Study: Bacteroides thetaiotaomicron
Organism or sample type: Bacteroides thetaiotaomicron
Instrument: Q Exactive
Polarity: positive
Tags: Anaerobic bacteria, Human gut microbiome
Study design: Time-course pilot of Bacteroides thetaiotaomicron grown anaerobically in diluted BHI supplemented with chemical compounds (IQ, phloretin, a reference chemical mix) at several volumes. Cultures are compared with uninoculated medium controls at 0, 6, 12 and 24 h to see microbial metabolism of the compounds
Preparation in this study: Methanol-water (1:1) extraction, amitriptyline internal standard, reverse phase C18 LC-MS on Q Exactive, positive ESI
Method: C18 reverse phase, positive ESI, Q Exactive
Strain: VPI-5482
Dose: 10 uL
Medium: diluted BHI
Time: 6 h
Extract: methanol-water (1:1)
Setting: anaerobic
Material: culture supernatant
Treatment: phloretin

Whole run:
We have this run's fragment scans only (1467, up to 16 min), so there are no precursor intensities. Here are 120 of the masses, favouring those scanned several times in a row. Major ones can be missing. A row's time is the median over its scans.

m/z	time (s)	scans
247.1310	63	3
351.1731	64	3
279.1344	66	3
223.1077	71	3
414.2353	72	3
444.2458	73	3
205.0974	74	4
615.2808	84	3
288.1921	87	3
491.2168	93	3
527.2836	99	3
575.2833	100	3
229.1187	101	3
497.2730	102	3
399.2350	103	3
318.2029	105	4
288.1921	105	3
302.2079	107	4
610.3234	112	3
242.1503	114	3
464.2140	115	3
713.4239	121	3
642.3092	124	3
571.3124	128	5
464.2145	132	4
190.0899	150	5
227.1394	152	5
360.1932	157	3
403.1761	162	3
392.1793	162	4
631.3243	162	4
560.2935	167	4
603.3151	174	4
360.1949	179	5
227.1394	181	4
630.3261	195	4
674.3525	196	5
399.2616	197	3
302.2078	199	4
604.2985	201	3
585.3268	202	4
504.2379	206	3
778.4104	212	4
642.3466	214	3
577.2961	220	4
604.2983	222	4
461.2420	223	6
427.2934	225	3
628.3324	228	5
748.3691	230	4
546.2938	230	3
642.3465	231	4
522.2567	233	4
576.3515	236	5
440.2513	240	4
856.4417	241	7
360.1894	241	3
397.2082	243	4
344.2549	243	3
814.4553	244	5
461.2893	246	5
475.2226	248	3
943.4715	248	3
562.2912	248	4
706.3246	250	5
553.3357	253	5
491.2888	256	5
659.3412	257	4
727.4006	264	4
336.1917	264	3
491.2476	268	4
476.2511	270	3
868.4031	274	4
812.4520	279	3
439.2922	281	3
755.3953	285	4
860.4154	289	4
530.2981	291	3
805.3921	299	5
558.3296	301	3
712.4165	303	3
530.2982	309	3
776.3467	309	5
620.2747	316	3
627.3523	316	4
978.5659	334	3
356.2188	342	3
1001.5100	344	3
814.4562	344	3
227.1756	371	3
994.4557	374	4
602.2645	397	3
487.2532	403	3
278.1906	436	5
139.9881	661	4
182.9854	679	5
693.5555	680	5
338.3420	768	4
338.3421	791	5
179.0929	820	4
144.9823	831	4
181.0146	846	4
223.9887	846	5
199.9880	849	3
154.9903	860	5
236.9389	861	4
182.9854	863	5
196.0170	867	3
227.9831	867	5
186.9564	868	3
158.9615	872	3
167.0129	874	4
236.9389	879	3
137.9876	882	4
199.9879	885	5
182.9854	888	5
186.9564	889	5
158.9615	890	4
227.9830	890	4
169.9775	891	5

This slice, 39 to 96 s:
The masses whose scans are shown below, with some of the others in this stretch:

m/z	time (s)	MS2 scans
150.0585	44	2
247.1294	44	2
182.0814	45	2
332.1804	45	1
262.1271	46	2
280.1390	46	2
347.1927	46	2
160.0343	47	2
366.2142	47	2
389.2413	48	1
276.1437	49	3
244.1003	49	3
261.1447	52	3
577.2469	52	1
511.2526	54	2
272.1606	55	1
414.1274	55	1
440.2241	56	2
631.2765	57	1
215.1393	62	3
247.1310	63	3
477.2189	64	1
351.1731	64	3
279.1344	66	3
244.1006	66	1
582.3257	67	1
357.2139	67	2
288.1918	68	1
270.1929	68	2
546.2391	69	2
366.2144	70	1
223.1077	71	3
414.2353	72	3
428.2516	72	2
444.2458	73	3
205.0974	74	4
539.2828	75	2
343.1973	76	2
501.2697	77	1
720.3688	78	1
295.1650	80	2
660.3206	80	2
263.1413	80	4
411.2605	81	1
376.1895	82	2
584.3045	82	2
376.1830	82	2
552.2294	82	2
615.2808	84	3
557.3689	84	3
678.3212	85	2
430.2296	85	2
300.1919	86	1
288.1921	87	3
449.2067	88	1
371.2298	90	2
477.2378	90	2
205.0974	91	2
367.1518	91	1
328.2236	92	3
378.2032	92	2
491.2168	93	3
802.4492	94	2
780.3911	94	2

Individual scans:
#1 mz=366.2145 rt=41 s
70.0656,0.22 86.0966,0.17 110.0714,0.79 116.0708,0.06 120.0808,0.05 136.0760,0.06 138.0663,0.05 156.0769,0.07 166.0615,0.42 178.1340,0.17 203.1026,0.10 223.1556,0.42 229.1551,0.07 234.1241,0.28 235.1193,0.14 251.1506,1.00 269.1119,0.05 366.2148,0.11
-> Tentatively CC(C)CC(N)C(=O)NC(Cc1cnc[nH]1)C(=O)N1CCCC1C(=O)O or a related isomer (C17H27N5O4, [M+H]+). Estimated probability 0.53.
Peak assignments: m/z 70.0656 C4H8N+ | m/z 86.0966 C5H12N+ | m/z 110.0714 C5H8N3+ | m/z 116.0708 C5H10NO2+ | m/z 120.0808 C8H10N+ | m/z 136.0760 C8H10NO+ | m/z 138.0663 C6H8N3O+ | m/z 156.0769 C6H10N3O2+ | m/z 166.0615 C7H8N3O2+ | m/z 178.1340 C10H16N3+ | m/z 203.1026 C8H15N2O4+ | m/z 223.1556 C11H19N4O+ | m/z 229.1551 C11H21N2O3+ | m/z 234.1241 C12H16N3O2+ | m/z 235.1193 C11H15N4O2+ | m/z 251.1506 C12H19N4O2+ | m/z 366.2148 C17H28N5O4+ (precursor)
Possible structures for C17H27N5O4 [M+H]+ (probability): CC(C)CC(N)C(=O)NC(Cc1cnc[nH]1)C(=O)N1CCCC1C(=O)O 39% | CCC(C)C(N)C(=O)NC(Cc1cnc[nH]1)C(=O)N1CCCC1C(=O)O 17% | not listed 44%

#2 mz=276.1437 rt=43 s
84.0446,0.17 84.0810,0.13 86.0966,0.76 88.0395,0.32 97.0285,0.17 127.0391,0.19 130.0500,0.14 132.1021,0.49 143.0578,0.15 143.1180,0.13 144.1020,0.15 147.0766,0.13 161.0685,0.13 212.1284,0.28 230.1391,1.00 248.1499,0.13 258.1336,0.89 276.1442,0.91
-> Tentative composition C11H19N5NaO2+. This ion alone may not settle the call. Estimated probability 0.89.
Peak assignments: m/z 84.0446 C4H6NO+ | m/z 84.0810 C5H10N+ | m/z 86.0966 C5H12N+ | m/z 88.0395 C3H6NO2+ | m/z 97.0285 C5H5O2+ | m/z 127.0391 C7H6NNa+• | m/z 130.0500 C6H7N2Na+• | m/z 132.1021 C6H14NO2+ | m/z 143.0578 C7H8N2Na+ | m/z 143.1180 C7H15N2O+ | m/z 144.1020 C7H14NO2+ | m/z 161.0685 C7H10N2NaO+ | m/z 258.1336 C11H17N5NaO+ | m/z 276.1442 C11H19N5NaO2+ (precursor)

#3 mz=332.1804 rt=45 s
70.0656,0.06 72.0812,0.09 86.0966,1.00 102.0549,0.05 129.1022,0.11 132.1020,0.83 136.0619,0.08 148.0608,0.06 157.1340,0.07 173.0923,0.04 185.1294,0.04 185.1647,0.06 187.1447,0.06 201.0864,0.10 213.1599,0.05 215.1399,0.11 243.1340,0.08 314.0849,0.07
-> Likely formula C14H25N3O6 ([M+H]+, ion C14H26N3O6+). Estimated probability 1.00.
Peak assignments: m/z 70.0656 C4H8N+ | m/z 72.0812 C4H10N+ | m/z 86.0966 C5H12N+ | m/z 102.0549 C4H8NO2+ | m/z 129.1022 C6H13N2O+ | m/z 132.1020 C6H14NO2+ | m/z 148.0608 C5H10NO4+ | m/z 157.1340 C8H17N2O+ | m/z 185.1294 C9H17N2O2+ | m/z 185.1647 C10H21N2O+ | m/z 187.1447 C9H19N2O2+ | m/z 201.0864 C8H13N2O4+ | m/z 213.1599 C11H21N2O2+ | m/z 215.1399 C10H19N2O3+ | m/z 243.1340 C11H19N2O4+
Possible structures for C14H25N3O6 [M+H]+ (probability): Glu-Ala-Ile, CCC(C)C(NC(=O)C(C)NC(=O)C(N)CCC(=O)O)C(=O)O 6% | Ala-Glu-Ile, CCC(C)C(NC(=O)C(CCC(=O)O)NC(=O)C(C)N)C(=O)O 5% | not listed 89%

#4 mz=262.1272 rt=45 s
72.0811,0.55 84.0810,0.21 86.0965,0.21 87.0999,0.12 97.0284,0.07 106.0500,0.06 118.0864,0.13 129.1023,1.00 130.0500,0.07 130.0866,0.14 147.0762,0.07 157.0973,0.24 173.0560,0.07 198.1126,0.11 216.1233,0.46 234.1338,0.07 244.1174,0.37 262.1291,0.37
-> Losses from the precursor: H2O to 244.1174. Fragments with one fitting formula: 157.0973 C7H13N2O2+, 130.0866 C6H12NO2+, 130.0500 C5H8NO3+, 129.1023 C6H13N2O+, 118.0864 C5H12NO2+, 106.0500 C3H8NO3+, 97.0284 C5H5O2+, 86.0965 C5H12N+, 84.0810 C5H10N+, 72.0811 C4H10N+. No confident formula. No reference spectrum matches.

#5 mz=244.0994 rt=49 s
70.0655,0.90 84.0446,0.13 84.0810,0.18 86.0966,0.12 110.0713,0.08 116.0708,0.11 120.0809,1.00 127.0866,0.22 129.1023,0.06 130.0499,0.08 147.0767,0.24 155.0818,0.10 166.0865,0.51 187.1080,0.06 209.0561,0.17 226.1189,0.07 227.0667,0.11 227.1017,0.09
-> Fragments with one fitting formula: 130.0499 C5H8NO3+, 120.0809 C8H10N+, 116.0708 C5H10NO2+, 86.0966 C5H12N+, 84.0810 C5H10N+, 84.0446 C4H6NO+, 70.0655 C4H8N+. No confident formula. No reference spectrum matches.

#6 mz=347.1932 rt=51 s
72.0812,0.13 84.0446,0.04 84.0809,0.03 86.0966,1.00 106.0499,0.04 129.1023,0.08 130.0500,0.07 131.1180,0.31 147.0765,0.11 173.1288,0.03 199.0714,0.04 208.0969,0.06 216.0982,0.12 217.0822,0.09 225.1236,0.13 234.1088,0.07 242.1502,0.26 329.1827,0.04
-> Tentatively Ile-Gln-Ser, CCC(C)C(N)C(=O)NC(CCC(N)=O)C(=O)NC(CO)C(=O)O or a related isomer (C14H26N4O6, [M+H]+). Estimated probability 0.51. Class: Polypeptides.
Peak assignments: m/z 72.0812 C4H10N+ | m/z 84.0446 C4H6NO+ | m/z 86.0966 C5H12N+ | m/z 106.0499 C3H8NO3+ | m/z 129.1023 C6H13N2O+ | m/z 130.0500 C5H8NO3+ | m/z 131.1180 C6H15N2O+ | m/z 147.0765 C5H11N2O3+ | m/z 208.0969 C11H14NO3+ | m/z 216.0982 C8H14N3O4+ | m/z 217.0822 C8H13N2O5+ | m/z 225.1236 C11H17N2O3+ | m/z 234.1088 C8H16N3O5+ | m/z 242.1502 C11H20N3O3+
Possible structures for C14H26N4O6 [M+H]+ (probability): Ile-Gln-Ser, CCC(C)C(N)C(=O)NC(CCC(N)=O)C(=O)NC(CO)C(=O)O 20% | Leu-Gln-Ser, CC(C)CC(N)C(=O)NC(CCC(N)=O)C(=O)NC(CO)C(=O)O 12% | not listed 68%

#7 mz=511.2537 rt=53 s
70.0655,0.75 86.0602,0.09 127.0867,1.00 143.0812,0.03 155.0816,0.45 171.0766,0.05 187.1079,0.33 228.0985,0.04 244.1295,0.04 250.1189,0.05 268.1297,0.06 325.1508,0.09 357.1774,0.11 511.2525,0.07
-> Tentatively CC(NC(=O)C1CCCN1C(=O)CNC(=O)C1CC(O)CN1C(=O)C1CCCN1C(=O)CN)C(=O)O or a related isomer (C22H34N6O8, [M+H]+). Estimated probability 0.65. Class: Polypeptides.
Peak assignments: m/z 70.0655 C4H8N+ | m/z 86.0602 C4H8NO+ | m/z 127.0867 C6H11N2O+ | m/z 155.0816 C7H11N2O2+ | m/z 171.0766 C7H11N2O3+ | m/z 187.1079 C8H15N2O3+ | m/z 250.1189 C12H16N3O3+ | m/z 268.1297 C12H18N3O4+ | m/z 325.1508 C14H21N4O5+ | m/z 357.1774 C15H25N4O6+ | m/z 511.2525 C22H35N6O8+ (precursor)

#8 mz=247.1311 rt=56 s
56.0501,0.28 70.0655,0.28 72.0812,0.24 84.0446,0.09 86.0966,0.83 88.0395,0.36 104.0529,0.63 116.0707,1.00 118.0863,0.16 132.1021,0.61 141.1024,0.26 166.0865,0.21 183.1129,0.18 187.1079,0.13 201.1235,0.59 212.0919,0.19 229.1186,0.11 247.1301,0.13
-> Fragments with one fitting formula: 141.1024 C7H13N2O+, 86.0966 C5H12N+, 84.0446 C4H6NO+, 72.0812 C4H10N+, 70.0655 C4H8N+, 56.0501 C3H6N+. No confident formula. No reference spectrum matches.

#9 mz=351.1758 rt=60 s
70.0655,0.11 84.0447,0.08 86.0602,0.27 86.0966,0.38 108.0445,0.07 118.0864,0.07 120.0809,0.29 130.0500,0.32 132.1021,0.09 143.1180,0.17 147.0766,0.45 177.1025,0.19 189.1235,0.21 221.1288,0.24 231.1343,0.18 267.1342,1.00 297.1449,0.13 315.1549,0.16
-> Tentative composition C14H27N2O8+. Estimated probability 0.52.
Peak assignments: m/z 70.0655 C4H8N+ | m/z 84.0447 C4H6NO+ | m/z 86.0602 C4H8NO+ | m/z 86.0966 C5H12N+ | m/z 108.0445 C6H6NO+ | m/z 118.0864 C5H12NO2+ | m/z 120.0809 C8H10N+ | m/z 130.0500 C5H8NO3+ | m/z 132.1021 C6H14NO2+ | m/z 143.1180 C7H15N2O+ | m/z 147.0766 C5H11N2O3+ | m/z 177.1025 C10H13N2O+ | m/z 189.1235 C8H17N2O3+ | m/z 221.1288 C12H17N2O2+ | m/z 231.1343 C10H19N2O4+ | m/z 267.1342 C13H19N2O4+ | m/z 297.1449 C14H21N2O5+ | m/z 315.1549 C14H23N2O6+

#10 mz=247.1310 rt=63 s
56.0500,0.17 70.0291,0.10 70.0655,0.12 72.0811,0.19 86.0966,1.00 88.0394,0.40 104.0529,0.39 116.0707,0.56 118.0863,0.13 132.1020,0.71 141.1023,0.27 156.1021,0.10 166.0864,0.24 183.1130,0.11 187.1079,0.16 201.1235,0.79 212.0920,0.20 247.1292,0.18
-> Fragments with one fitting formula: 156.1021 C8H14NO2+, 141.1023 C7H13N2O+, 132.1020 C6H14NO2+, 88.0394 C3H6NO2+, 86.0966 C5H12N+, 72.0811 C4H10N+, 70.0655 C4H8N+, 70.0291 C3H4NO+, 56.0500 C3H6N+. No confident formula. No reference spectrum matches.

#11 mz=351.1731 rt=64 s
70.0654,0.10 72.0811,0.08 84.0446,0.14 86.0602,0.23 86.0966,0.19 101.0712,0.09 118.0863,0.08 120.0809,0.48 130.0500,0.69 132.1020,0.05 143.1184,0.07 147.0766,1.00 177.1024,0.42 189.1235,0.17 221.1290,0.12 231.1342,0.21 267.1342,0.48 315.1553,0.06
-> Fragments with one fitting formula: 147.0766 C5H11N2O3+, 143.1184 C7H15N2O+, 130.0500 C5H8NO3+, 120.0809 C8H10N+, 118.0863 C5H12NO2+, 101.0712 C4H9N2O+, 86.0966 C5H12N+, 86.0602 C4H8NO+, 84.0446 C4H6NO+, 72.0811 C4H10N+, 70.0654 C4H8N+. No confident formula. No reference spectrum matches.

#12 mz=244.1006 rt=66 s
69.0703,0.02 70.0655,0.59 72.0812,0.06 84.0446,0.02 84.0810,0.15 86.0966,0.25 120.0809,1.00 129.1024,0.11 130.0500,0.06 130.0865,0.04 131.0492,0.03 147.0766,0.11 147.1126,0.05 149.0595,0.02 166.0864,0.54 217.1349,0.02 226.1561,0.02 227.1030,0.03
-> Ranked ion formulas (unconfirmed): C11H18NO3S+ 0.71. Top candidate: [M+H]+ of C11H17NO3S. If C11H18NO3S+: assigned ions: 166.0864 C9H12NO2+, 130.0865 C6H12NO2+, 130.0500 C5H8NO3+, 120.0809 C8H10N+, 86.0966 C5H12N+, 84.0810 C5H10N+, 72.0812 C4H10N+, 70.0655 C4H8N+. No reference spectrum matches.

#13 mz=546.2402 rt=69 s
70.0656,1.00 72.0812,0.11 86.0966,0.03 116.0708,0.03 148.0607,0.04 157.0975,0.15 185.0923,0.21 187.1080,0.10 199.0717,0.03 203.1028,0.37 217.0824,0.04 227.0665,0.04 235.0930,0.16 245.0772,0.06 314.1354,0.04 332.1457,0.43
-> Tentative composition C22H36N5O11+. This spectrum alone may not be enough to confirm it. Estimated probability 0.76.
Peak assignments: m/z 70.0656 C4H8N+ | m/z 72.0812 C4H10N+ | m/z 148.0607 C5H10NO4+ | m/z 157.0975 C7H13N2O2+ | m/z 185.0923 C8H13N2O3+ | m/z 187.1080 C8H15N2O3+ | m/z 203.1028 C8H15N2O4+ | m/z 217.0824 C8H13N2O5+ | m/z 227.0665 C9H11N2O5+ | m/z 235.0930 C8H15N2O6+ | m/z 245.0772 C9H13N2O6+ | m/z 314.1354 C13H20N3O6+ | m/z 332.1457 C13H22N3O7+
Possible structures for C22H35N5O11 [M+H]+ (probability): CC(C)C(NC(=O)C(N)CC(=O)O)C(=O)N1CCCC1C(=O)NC(CO)C(=O)NC(CCC(=O)O)C(=O)O (in silico) 15% | not listed 85%

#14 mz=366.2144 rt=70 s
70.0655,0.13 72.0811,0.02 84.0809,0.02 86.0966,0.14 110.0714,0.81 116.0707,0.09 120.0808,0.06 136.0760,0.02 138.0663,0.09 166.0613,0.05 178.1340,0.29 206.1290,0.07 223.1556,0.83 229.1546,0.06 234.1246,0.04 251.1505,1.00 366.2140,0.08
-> Likely formula C17H27N5O4 ([M+H]+, ion C17H28N5O4+). Estimated probability 1.00. Class: Carboxylic acids and derivatives.
Peak assignments: m/z 70.0655 C4H8N+ | m/z 86.0966 C5H12N+ | m/z 110.0714 C5H8N3+ | m/z 116.0707 C5H10NO2+ | m/z 120.0808 C8H10N+ | m/z 138.0663 C6H8N3O+ | m/z 166.0613 C7H8N3O2+ | m/z 178.1340 C10H16N3+ | m/z 206.1290 C11H16N3O+ | m/z 223.1556 C11H19N4O+ | m/z 229.1546 C11H21N2O3+ | m/z 234.1246 C12H16N3O2+ | m/z 251.1505 C12H19N4O2+ | m/z 366.2140 C17H28N5O4+ (precursor)
Possible structures for C17H27N5O4 [M+H]+ (probability): CCC(C)C(NC(=O)C(N)Cc1cnc[nH]1)C(=O)N1CCCC1C(=O)O 17% | CC(C)CC(NC(=O)C(N)Cc1cnc[nH]1)C(=O)N1CCCC1C(=O)O 16% | not listed 67%

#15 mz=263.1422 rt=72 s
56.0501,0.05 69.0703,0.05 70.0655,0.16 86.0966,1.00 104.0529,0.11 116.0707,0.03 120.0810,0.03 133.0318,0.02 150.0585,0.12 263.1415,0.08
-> Likely formula C11H22N2O3S ([M+H]+, ion C11H23N2O3S+). Estimated probability 0.95.
Peak assignments: m/z 56.0501 C3H6N+ | m/z 69.0703 C5H9+ | m/z 70.0655 C4H8N+ | m/z 86.0966 C5H12N+ | m/z 104.0529 C4H10NS+ | m/z 150.0585 C5H12NO2S+ | m/z 263.1415 C11H23N2O3S+ (precursor)
Possible structures for C11H22N2O3S [M+H]+ (probability): Leu-met, CSCCC(NC(=O)C(N)CC(C)C)C(=O)O 17% | H-Ile-Met-OH, CCC(C)C(N)C(=O)NC(CCSC)C(=O)O 7% | not listed 76%

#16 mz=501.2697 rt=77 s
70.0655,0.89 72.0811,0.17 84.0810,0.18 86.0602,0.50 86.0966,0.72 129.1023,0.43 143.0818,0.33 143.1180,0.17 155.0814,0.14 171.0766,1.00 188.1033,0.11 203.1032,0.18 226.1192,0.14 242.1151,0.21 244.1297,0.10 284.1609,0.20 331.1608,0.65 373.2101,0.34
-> Tentative composition C21H37N6O8+. A better scan would help confirm this. Estimated probability 0.72.
Peak assignments: m/z 70.0655 C4H8N+ | m/z 72.0811 C4H10N+ | m/z 84.0810 C5H10N+ | m/z 86.0602 C4H8NO+ | m/z 86.0966 C5H12N+ | m/z 129.1023 C6H13N2O+ | m/z 143.0818 C6H11N2O2+ | m/z 143.1180 C7H15N2O+ | m/z 155.0814 C7H11N2O2+ | m/z 171.0766 C7H11N2O3+ | m/z 188.1033 C7H14N3O3+ | m/z 203.1032 C8H15N2O4+ | m/z 226.1192 C10H16N3O3+ | m/z 242.1151 C12H18O5+• | m/z 244.1297 C10H18N3O4+ | m/z 284.1609 C13H22N3O4+ | m/z 331.1608 C13H23N4O6+

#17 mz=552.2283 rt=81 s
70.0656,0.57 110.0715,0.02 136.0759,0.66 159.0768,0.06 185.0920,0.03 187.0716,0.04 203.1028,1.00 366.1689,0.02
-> Tentatively CC(NC(=O)C(N)CC(=O)O)C(=O)NC(Cc1ccc(O)cc1)C(=O)N1CCCC1C(=O)NC(CO)C(=O)O or a related isomer (C24H33N5O10, [M+H]+). Estimated probability 0.52. Class: Polypeptides.
Peak assignments: m/z 70.0656 C4H8N+ | m/z 136.0759 C8H10NO+ | m/z 159.0768 C6H11N2O3+ | m/z 203.1028 C8H15N2O4+
Possible structures for C24H33N5O10 [M+H]+ (probability): CC(NC(=O)C(N)CC(=O)O)C(=O)NC(Cc1ccc(O)cc1)C(=O)N1CCCC1C(=O)NC(CO)C(=O)O 24% | NCC(=O)NC(CCC(=O)O)C(=O)NC(Cc1ccc(O)cc1)C(=O)N1CCCC1C(=O)NC(CO)C(=O)O (in silico) 3% | not listed 73%

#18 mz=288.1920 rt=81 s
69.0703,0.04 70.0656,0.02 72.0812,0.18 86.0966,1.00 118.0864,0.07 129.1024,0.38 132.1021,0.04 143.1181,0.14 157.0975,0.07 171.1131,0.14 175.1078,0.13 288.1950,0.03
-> Tentatively Ile-Gly-Val, CCC(C)C(N)C(=O)NCC(=O)NC(C(=O)O)C(C)C or a related isomer (C13H25N3O4, [M+H]+). Estimated probability 0.57. Class: Polypeptides.
Peak assignments: m/z 69.0703 C5H9+ | m/z 72.0812 C4H10N+ | m/z 86.0966 C5H12N+ | m/z 118.0864 C5H12NO2+ | m/z 129.1024 C6H13N2O+ | m/z 132.1021 C6H14NO2+ | m/z 143.1181 C7H15N2O+ | m/z 157.0975 C7H13N2O2+ | m/z 171.1131 C8H15N2O2+ | m/z 175.1078 C7H15N2O3+ | m/z 288.1950 C13H26N3O4+ (precursor)

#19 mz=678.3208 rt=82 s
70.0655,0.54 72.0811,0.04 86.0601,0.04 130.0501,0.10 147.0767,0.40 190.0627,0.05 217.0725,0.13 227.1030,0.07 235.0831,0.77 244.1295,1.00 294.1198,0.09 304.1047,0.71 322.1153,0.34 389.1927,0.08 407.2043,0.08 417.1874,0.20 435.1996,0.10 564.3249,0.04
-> Tentative composition C29H44N9O10+. Estimated probability 0.85. Class: Polypeptides.
Peak assignments: m/z 70.0655 C4H8N+ | m/z 72.0811 C4H10N+ | m/z 86.0601 C4H8NO+ | m/z 130.0501 C5H8NO3+ | m/z 147.0767 C5H11N2O3+ | m/z 217.0725 C10H9N4O2+ | m/z 227.1030 C10H15N2O4+ | m/z 235.0831 C10H11N4O3+ | m/z 244.1295 C10H18N3O4+ | m/z 435.1996 C19H27N6O6+ | m/z 564.3249 C25H42N9O6+

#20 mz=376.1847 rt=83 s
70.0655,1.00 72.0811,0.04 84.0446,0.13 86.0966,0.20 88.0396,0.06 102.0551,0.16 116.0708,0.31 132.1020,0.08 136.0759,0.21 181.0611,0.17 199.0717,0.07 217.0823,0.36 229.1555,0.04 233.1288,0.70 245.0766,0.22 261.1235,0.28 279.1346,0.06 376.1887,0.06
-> Tentative composition C17H27N3NaO5+. This ion alone may not settle the call. Estimated probability 0.53.
Peak assignments: m/z 70.0655 C4H8N+ | m/z 72.0811 C4H10N+ | m/z 84.0446 C4H6NO+ | m/z 86.0966 C5H12N+ | m/z 88.0396 C3H6NO2+ | m/z 102.0551 C4H8NO2+ | m/z 116.0708 C5H10NO2+ | m/z 132.1020 C6H14NO2+ | m/z 136.0759 C8H10NO+ | m/z 181.0611 C8H9N2O3+ | m/z 199.0717 C8H11N2O4+ | m/z 217.0823 C8H13N2O5+ | m/z 229.1555 C11H21N2O3+ | m/z 233.1288 C13H17N2O2+ | m/z 245.0766 C10H12N3NaO3+• | m/z 261.1235 C14H17N2O3+ | m/z 279.1346 C14H19N2O4+ | m/z 376.1887 C17H27N3NaO5+ (precursor)

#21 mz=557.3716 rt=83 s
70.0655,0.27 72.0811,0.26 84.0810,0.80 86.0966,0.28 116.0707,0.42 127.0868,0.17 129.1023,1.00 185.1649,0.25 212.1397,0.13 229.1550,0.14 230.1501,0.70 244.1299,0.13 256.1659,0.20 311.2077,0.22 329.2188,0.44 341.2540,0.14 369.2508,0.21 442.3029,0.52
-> Fragments with one fitting formula: 129.1023 C6H13N2O+, 127.0868 C6H11N2O+, 116.0707 C5H10NO2+, 86.0966 C5H12N+, 84.0810 C5H10N+, 72.0811 C4H10N+, 70.0655 C4H8N+. No confident formula. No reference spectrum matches.

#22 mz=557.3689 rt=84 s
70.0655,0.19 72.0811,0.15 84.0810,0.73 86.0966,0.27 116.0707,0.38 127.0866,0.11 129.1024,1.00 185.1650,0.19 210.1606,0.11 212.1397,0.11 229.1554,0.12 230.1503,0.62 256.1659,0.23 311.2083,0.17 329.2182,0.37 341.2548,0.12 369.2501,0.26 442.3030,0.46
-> Tentatively CCC(C)C(NC(=O)C(NC(=O)C(CCCCN)NC(=O)C(N)C(C)O)C(C)C)C(=O)N1CCCC1C(=O)O or a related isomer (C26H48N6O7, [M+H]+). Estimated probability 0.51.
Peak assignments: m/z 70.0655 C4H8N+ | m/z 72.0811 C4H10N+ | m/z 84.0810 C5H10N+ | m/z 86.0966 C5H12N+ | m/z 116.0707 C5H10NO2+ | m/z 127.0866 C6H11N2O+ | m/z 129.1024 C6H13N2O+ | m/z 185.1650 C10H21N2O+ | m/z 210.1606 C11H20N3O+ | m/z 212.1397 C10H18N3O2+ | m/z 229.1554 C11H21N2O3+ | m/z 230.1503 C10H20N3O3+ | m/z 256.1659 C12H22N3O3+ | m/z 311.2083 C15H27N4O3+ | m/z 329.2182 C15H29N4O4+ | m/z 341.2548 C17H33N4O3+ | m/z 369.2501 C18H33N4O4+ | m/z 442.3030 C21H40N5O5+
Possible structures for C26H48N6O7 [M+H]+ (probability): CCC(C)C(NC(=O)C(NC(=O)C(CCCCN)NC(=O)C(N)C(C)O)C(C)C)C(=O)N1CCCC1C(=O)O 14% | not listed 86%

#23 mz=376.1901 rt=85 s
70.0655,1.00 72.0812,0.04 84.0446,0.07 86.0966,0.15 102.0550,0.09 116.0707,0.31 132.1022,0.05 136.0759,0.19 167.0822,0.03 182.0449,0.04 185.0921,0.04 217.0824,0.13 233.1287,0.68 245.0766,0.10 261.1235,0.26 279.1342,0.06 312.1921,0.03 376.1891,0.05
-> Likely formula C16H29N3O5S ([M+H]+, ion C16H30N3O5S+). Estimated probability 0.74.
Peak assignments: m/z 70.0655 C4H8N+ | m/z 72.0812 C4H10N+ | m/z 84.0446 C4H6NO+ | m/z 86.0966 C5H12N+ | m/z 102.0550 C4H8NO2+ | m/z 116.0707 C5H10NO2+ | m/z 132.1022 C6H14NO2+ | m/z 136.0759 C8H10NO+ | m/z 185.0921 C8H13N2O3+ | m/z 217.0824 C8H13N2O5+ | m/z 233.1287 C13H17N2O2+ | m/z 261.1235 C14H17N2O3+ | m/z 279.1342 C14H19N2O4+ | m/z 376.1891 C16H30N3O5S+ (precursor)

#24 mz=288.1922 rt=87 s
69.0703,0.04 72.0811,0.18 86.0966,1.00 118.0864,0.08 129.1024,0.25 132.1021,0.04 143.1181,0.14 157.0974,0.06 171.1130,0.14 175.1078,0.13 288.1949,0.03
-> Tentatively Ile-Gly-Val, CCC(C)C(N)C(=O)NCC(=O)NC(C(=O)O)C(C)C or a related isomer (C13H25N3O4, [M+H]+). Estimated probability 0.57. Class: Polypeptides.
Peak assignments: m/z 69.0703 C5H9+ | m/z 72.0811 C4H10N+ | m/z 86.0966 C5H12N+ | m/z 118.0864 C5H12NO2+ | m/z 129.1024 C6H13N2O+ | m/z 143.1181 C7H15N2O+ | m/z 157.0974 C7H13N2O2+ | m/z 171.1130 C8H15N2O2+ | m/z 175.1078 C7H15N2O3+ | m/z 288.1949 C13H26N3O4+ (precursor)

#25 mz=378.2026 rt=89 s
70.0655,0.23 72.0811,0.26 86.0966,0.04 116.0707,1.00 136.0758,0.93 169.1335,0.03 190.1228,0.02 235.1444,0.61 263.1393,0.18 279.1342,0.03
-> Likely formula C19H27N3O5 ([M+H]+, ion C19H28N3O5+). Estimated probability 1.00. Class: Carboxylic acids and derivatives.
Peak assignments: m/z 70.0655 C4H8N+ | m/z 72.0811 C4H10N+ | m/z 116.0707 C5H10NO2+ | m/z 136.0758 C8H10NO+ | m/z 235.1444 C13H19N2O2+ | m/z 263.1393 C14H19N2O3+
Possible structures for C19H27N3O5 [M+H]+ (probability): Val-Tyr-Pro, CC(C)C(N)C(=O)NC(Cc1ccc(O)cc1)C(=O)N1CCCC1C(=O)O 27% | Tyr-Val-Pro, CC(C)C(NC(=O)C(N)Cc1ccc(O)cc1)C(=O)N1CCCC1C(=O)O 20% | not listed 53%

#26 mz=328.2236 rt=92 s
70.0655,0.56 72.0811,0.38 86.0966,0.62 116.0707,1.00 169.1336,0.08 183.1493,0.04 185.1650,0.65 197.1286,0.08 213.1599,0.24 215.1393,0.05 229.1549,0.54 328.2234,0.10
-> Likely formula C16H29N3O4 ([M+H]+, ion C16H30N3O4+). Estimated probability 0.98. Class: Carboxylic acids and derivatives.
Peak assignments: m/z 70.0655 C4H8N+ | m/z 72.0811 C4H10N+ | m/z 86.0966 C5H12N+ | m/z 116.0707 C5H10NO2+ | m/z 169.1336 C9H17N2O+ | m/z 183.1493 C10H19N2O+ | m/z 185.1650 C10H21N2O+ | m/z 197.1286 C10H17N2O2+ | m/z 213.1599 C11H21N2O2+ | m/z 215.1393 C10H19N2O3+ | m/z 229.1549 C11H21N2O3+ | m/z 328.2234 C16H30N3O4+ (precursor)
Possible structures for C16H29N3O4 [M+H]+ (probability): Ile-Val-Pro, CCC(C)C(N)C(=O)NC(C(=O)N1CCCC1C(=O)O)C(C)C 14% | Leu-Val-Pro, CC(C)CC(N)C(=O)NC(C(=O)N1CCCC1C(=O)O)C(C)C 6% | Val-Ile-Pro, CCC(C)C(NC(=O)C(N)C(C)C)C(=O)N1CCCC1C(=O)O 6% | not listed 74%

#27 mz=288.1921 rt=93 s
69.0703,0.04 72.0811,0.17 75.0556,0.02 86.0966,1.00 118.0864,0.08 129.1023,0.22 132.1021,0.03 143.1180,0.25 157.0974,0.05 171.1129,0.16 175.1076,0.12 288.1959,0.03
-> Tentatively Ile-Gly-Val, CCC(C)C(N)C(=O)NCC(=O)NC(C(=O)O)C(C)C or a related isomer (C13H25N3O4, [M+H]+). Estimated probability 0.57.
Peak assignments: m/z 69.0703 C5H9+ | m/z 72.0811 C4H10N+ | m/z 86.0966 C5H12N+ | m/z 118.0864 C5H12NO2+ | m/z 129.1023 C6H13N2O+ | m/z 143.1180 C7H15N2O+ | m/z 157.0974 C7H13N2O2+ | m/z 171.1129 C8H15N2O2+ | m/z 175.1076 C7H15N2O3+

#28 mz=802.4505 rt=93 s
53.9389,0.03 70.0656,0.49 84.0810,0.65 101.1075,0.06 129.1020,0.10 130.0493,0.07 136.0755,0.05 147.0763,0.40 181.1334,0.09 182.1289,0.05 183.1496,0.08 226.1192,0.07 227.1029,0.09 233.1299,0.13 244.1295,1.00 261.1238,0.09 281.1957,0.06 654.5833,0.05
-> [M+H]+ of C38H59N9O10; probably CC(NC(=O)C(N)CCCCN)C(=O)NC(C(=O)N1CCCC1C(=O)NC(Cc1ccc(O)cc1)C(=O)N1CCCC1C(=O)NC(CCC(N)=O)C(=O)O)C(C)C or a near isomer. Estimated probability 0.71. Class: Carboxylic acids and derivatives.
Peak assignments: m/z 70.0656 C4H8N+ | m/z 84.0810 C5H10N+ | m/z 101.1075 C5H13N2+ | m/z 129.1020 C6H13N2O+ | m/z 130.0493 C5H8NO3+ | m/z 136.0755 C8H10NO+ | m/z 147.0763 C5H11N2O3+ | m/z 181.1334 C10H17N2O+ | m/z 182.1289 C9H16N3O+ | m/z 183.1496 C10H19N2O+ | m/z 226.1192 C10H16N3O3+ | m/z 227.1029 C10H15N2O4+ | m/z 244.1295 C10H18N3O4+ | m/z 261.1238 C14H17N2O3+ | m/z 281.1957 C13H29O6+

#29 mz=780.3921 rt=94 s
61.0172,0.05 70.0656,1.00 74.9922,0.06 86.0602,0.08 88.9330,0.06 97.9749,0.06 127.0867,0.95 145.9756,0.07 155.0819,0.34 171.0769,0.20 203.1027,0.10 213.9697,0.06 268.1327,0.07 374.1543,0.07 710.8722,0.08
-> Tentative composition C34H54N9O12+. Estimated probability 0.89. Class: Polypeptides.
Peak assignments: m/z 70.0656 C4H8N+ | m/z 86.0602 C4H8NO+ | m/z 127.0867 C6H11N2O+ | m/z 155.0819 C7H11N2O2+ | m/z 171.0769 C7H11N2O3+ | m/z 203.1027 C8H15N2O4+ | m/z 268.1327 C17H18NO2+

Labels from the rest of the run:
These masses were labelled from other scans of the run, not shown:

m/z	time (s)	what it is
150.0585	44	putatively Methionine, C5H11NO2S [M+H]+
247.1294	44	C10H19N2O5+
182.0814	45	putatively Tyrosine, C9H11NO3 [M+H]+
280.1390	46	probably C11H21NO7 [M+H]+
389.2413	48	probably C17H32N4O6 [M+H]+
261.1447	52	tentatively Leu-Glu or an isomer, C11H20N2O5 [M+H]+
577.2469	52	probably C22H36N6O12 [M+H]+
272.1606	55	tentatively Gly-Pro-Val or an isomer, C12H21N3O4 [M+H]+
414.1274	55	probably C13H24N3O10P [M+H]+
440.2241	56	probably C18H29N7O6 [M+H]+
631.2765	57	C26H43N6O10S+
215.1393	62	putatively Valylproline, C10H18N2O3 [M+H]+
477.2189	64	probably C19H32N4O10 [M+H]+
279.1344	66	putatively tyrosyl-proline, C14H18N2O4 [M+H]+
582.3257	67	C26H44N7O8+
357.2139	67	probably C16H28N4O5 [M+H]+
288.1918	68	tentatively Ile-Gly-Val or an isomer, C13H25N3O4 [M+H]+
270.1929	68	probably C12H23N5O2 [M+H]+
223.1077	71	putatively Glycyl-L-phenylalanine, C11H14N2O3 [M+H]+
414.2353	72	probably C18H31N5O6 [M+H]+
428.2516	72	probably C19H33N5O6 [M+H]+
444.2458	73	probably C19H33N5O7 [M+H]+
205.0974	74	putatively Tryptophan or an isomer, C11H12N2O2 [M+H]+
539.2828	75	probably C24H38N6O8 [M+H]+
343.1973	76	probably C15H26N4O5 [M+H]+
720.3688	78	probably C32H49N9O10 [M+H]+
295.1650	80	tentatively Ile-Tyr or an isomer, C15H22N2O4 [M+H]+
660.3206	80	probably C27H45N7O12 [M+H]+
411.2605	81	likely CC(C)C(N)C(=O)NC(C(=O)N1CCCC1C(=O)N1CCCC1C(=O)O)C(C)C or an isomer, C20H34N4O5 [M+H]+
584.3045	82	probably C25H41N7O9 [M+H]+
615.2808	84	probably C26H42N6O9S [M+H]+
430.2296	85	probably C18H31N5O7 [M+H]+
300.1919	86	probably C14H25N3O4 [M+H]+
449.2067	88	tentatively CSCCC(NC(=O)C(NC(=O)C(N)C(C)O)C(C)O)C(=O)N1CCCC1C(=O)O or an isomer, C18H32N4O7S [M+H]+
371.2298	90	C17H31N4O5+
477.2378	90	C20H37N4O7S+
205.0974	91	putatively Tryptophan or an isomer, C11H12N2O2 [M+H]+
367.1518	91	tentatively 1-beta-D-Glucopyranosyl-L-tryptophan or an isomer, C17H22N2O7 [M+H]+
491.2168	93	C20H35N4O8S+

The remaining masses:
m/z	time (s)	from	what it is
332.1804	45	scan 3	probably C14H25N3O6 [M+H]+
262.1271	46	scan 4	unknown
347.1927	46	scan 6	tentatively Ile-Gln-Ser or an isomer, C14H26N4O6 [M+H]+
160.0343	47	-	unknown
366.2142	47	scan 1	tentatively CC(C)CC(N)C(=O)NC(Cc1cnc[nH]1)C(=O)N1CCCC1C(=O)O or an isomer, C17H27N5O4 [M+H]+
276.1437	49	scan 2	tentatively C11H19N5NaO2+
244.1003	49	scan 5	unknown
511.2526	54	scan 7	tentatively CC(NC(=O)C1CCCN1C(=O)CNC(=O)C1CC(O)CN1C(=O)C1CCCN1C(=O)CN)C(=O)O or an isomer, C22H34N6O8 [M+H]+
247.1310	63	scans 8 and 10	unknown
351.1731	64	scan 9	tentatively C14H27N2O8+
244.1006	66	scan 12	unknown
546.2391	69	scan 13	tentatively C22H36N5O11+
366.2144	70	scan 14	probably C17H27N5O4 [M+H]+
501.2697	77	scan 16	tentatively C21H37N6O8+
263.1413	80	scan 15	probably C11H22N2O3S [M+H]+
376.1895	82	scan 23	probably C16H29N3O5S [M+H]+
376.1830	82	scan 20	tentatively C17H27N3NaO5+
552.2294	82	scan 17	tentatively CC(NC(=O)C(N)CC(=O)O)C(=O)NC(Cc1ccc(O)cc1)C(=O)N1CCCC1C(=O)NC(CO)C(=O)O or an isomer, C24H33N5O10 [M+H]+
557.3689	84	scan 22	tentatively CCC(C)C(NC(=O)C(NC(=O)C(CCCCN)NC(=O)C(N)C(C)O)C(C)C)C(=O)N1CCCC1C(=O)O or an isomer, C26H48N6O7 [M+H]+
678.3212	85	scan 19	tentatively C29H44N9O10+
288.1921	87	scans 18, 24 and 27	tentatively Ile-Gly-Val or an isomer, C13H25N3O4 [M+H]+
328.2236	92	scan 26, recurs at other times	probably C16H29N3O4 [M+H]+ (perhaps background, or a peak's tail)
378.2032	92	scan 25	probably C19H27N3O5 [M+H]+
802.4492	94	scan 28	likely CC(NC(=O)C(N)CCCCN)C(=O)NC(C(=O)N1CCCC1C(=O)NC(Cc1ccc(O)cc1)C(=O)N1CCCC1C(=O)NC(CCC(N)=O)C(=O)O)C(C)C or an isomer, C38H59N9O10 [M+H]+
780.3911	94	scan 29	tentatively C34H54N9O12+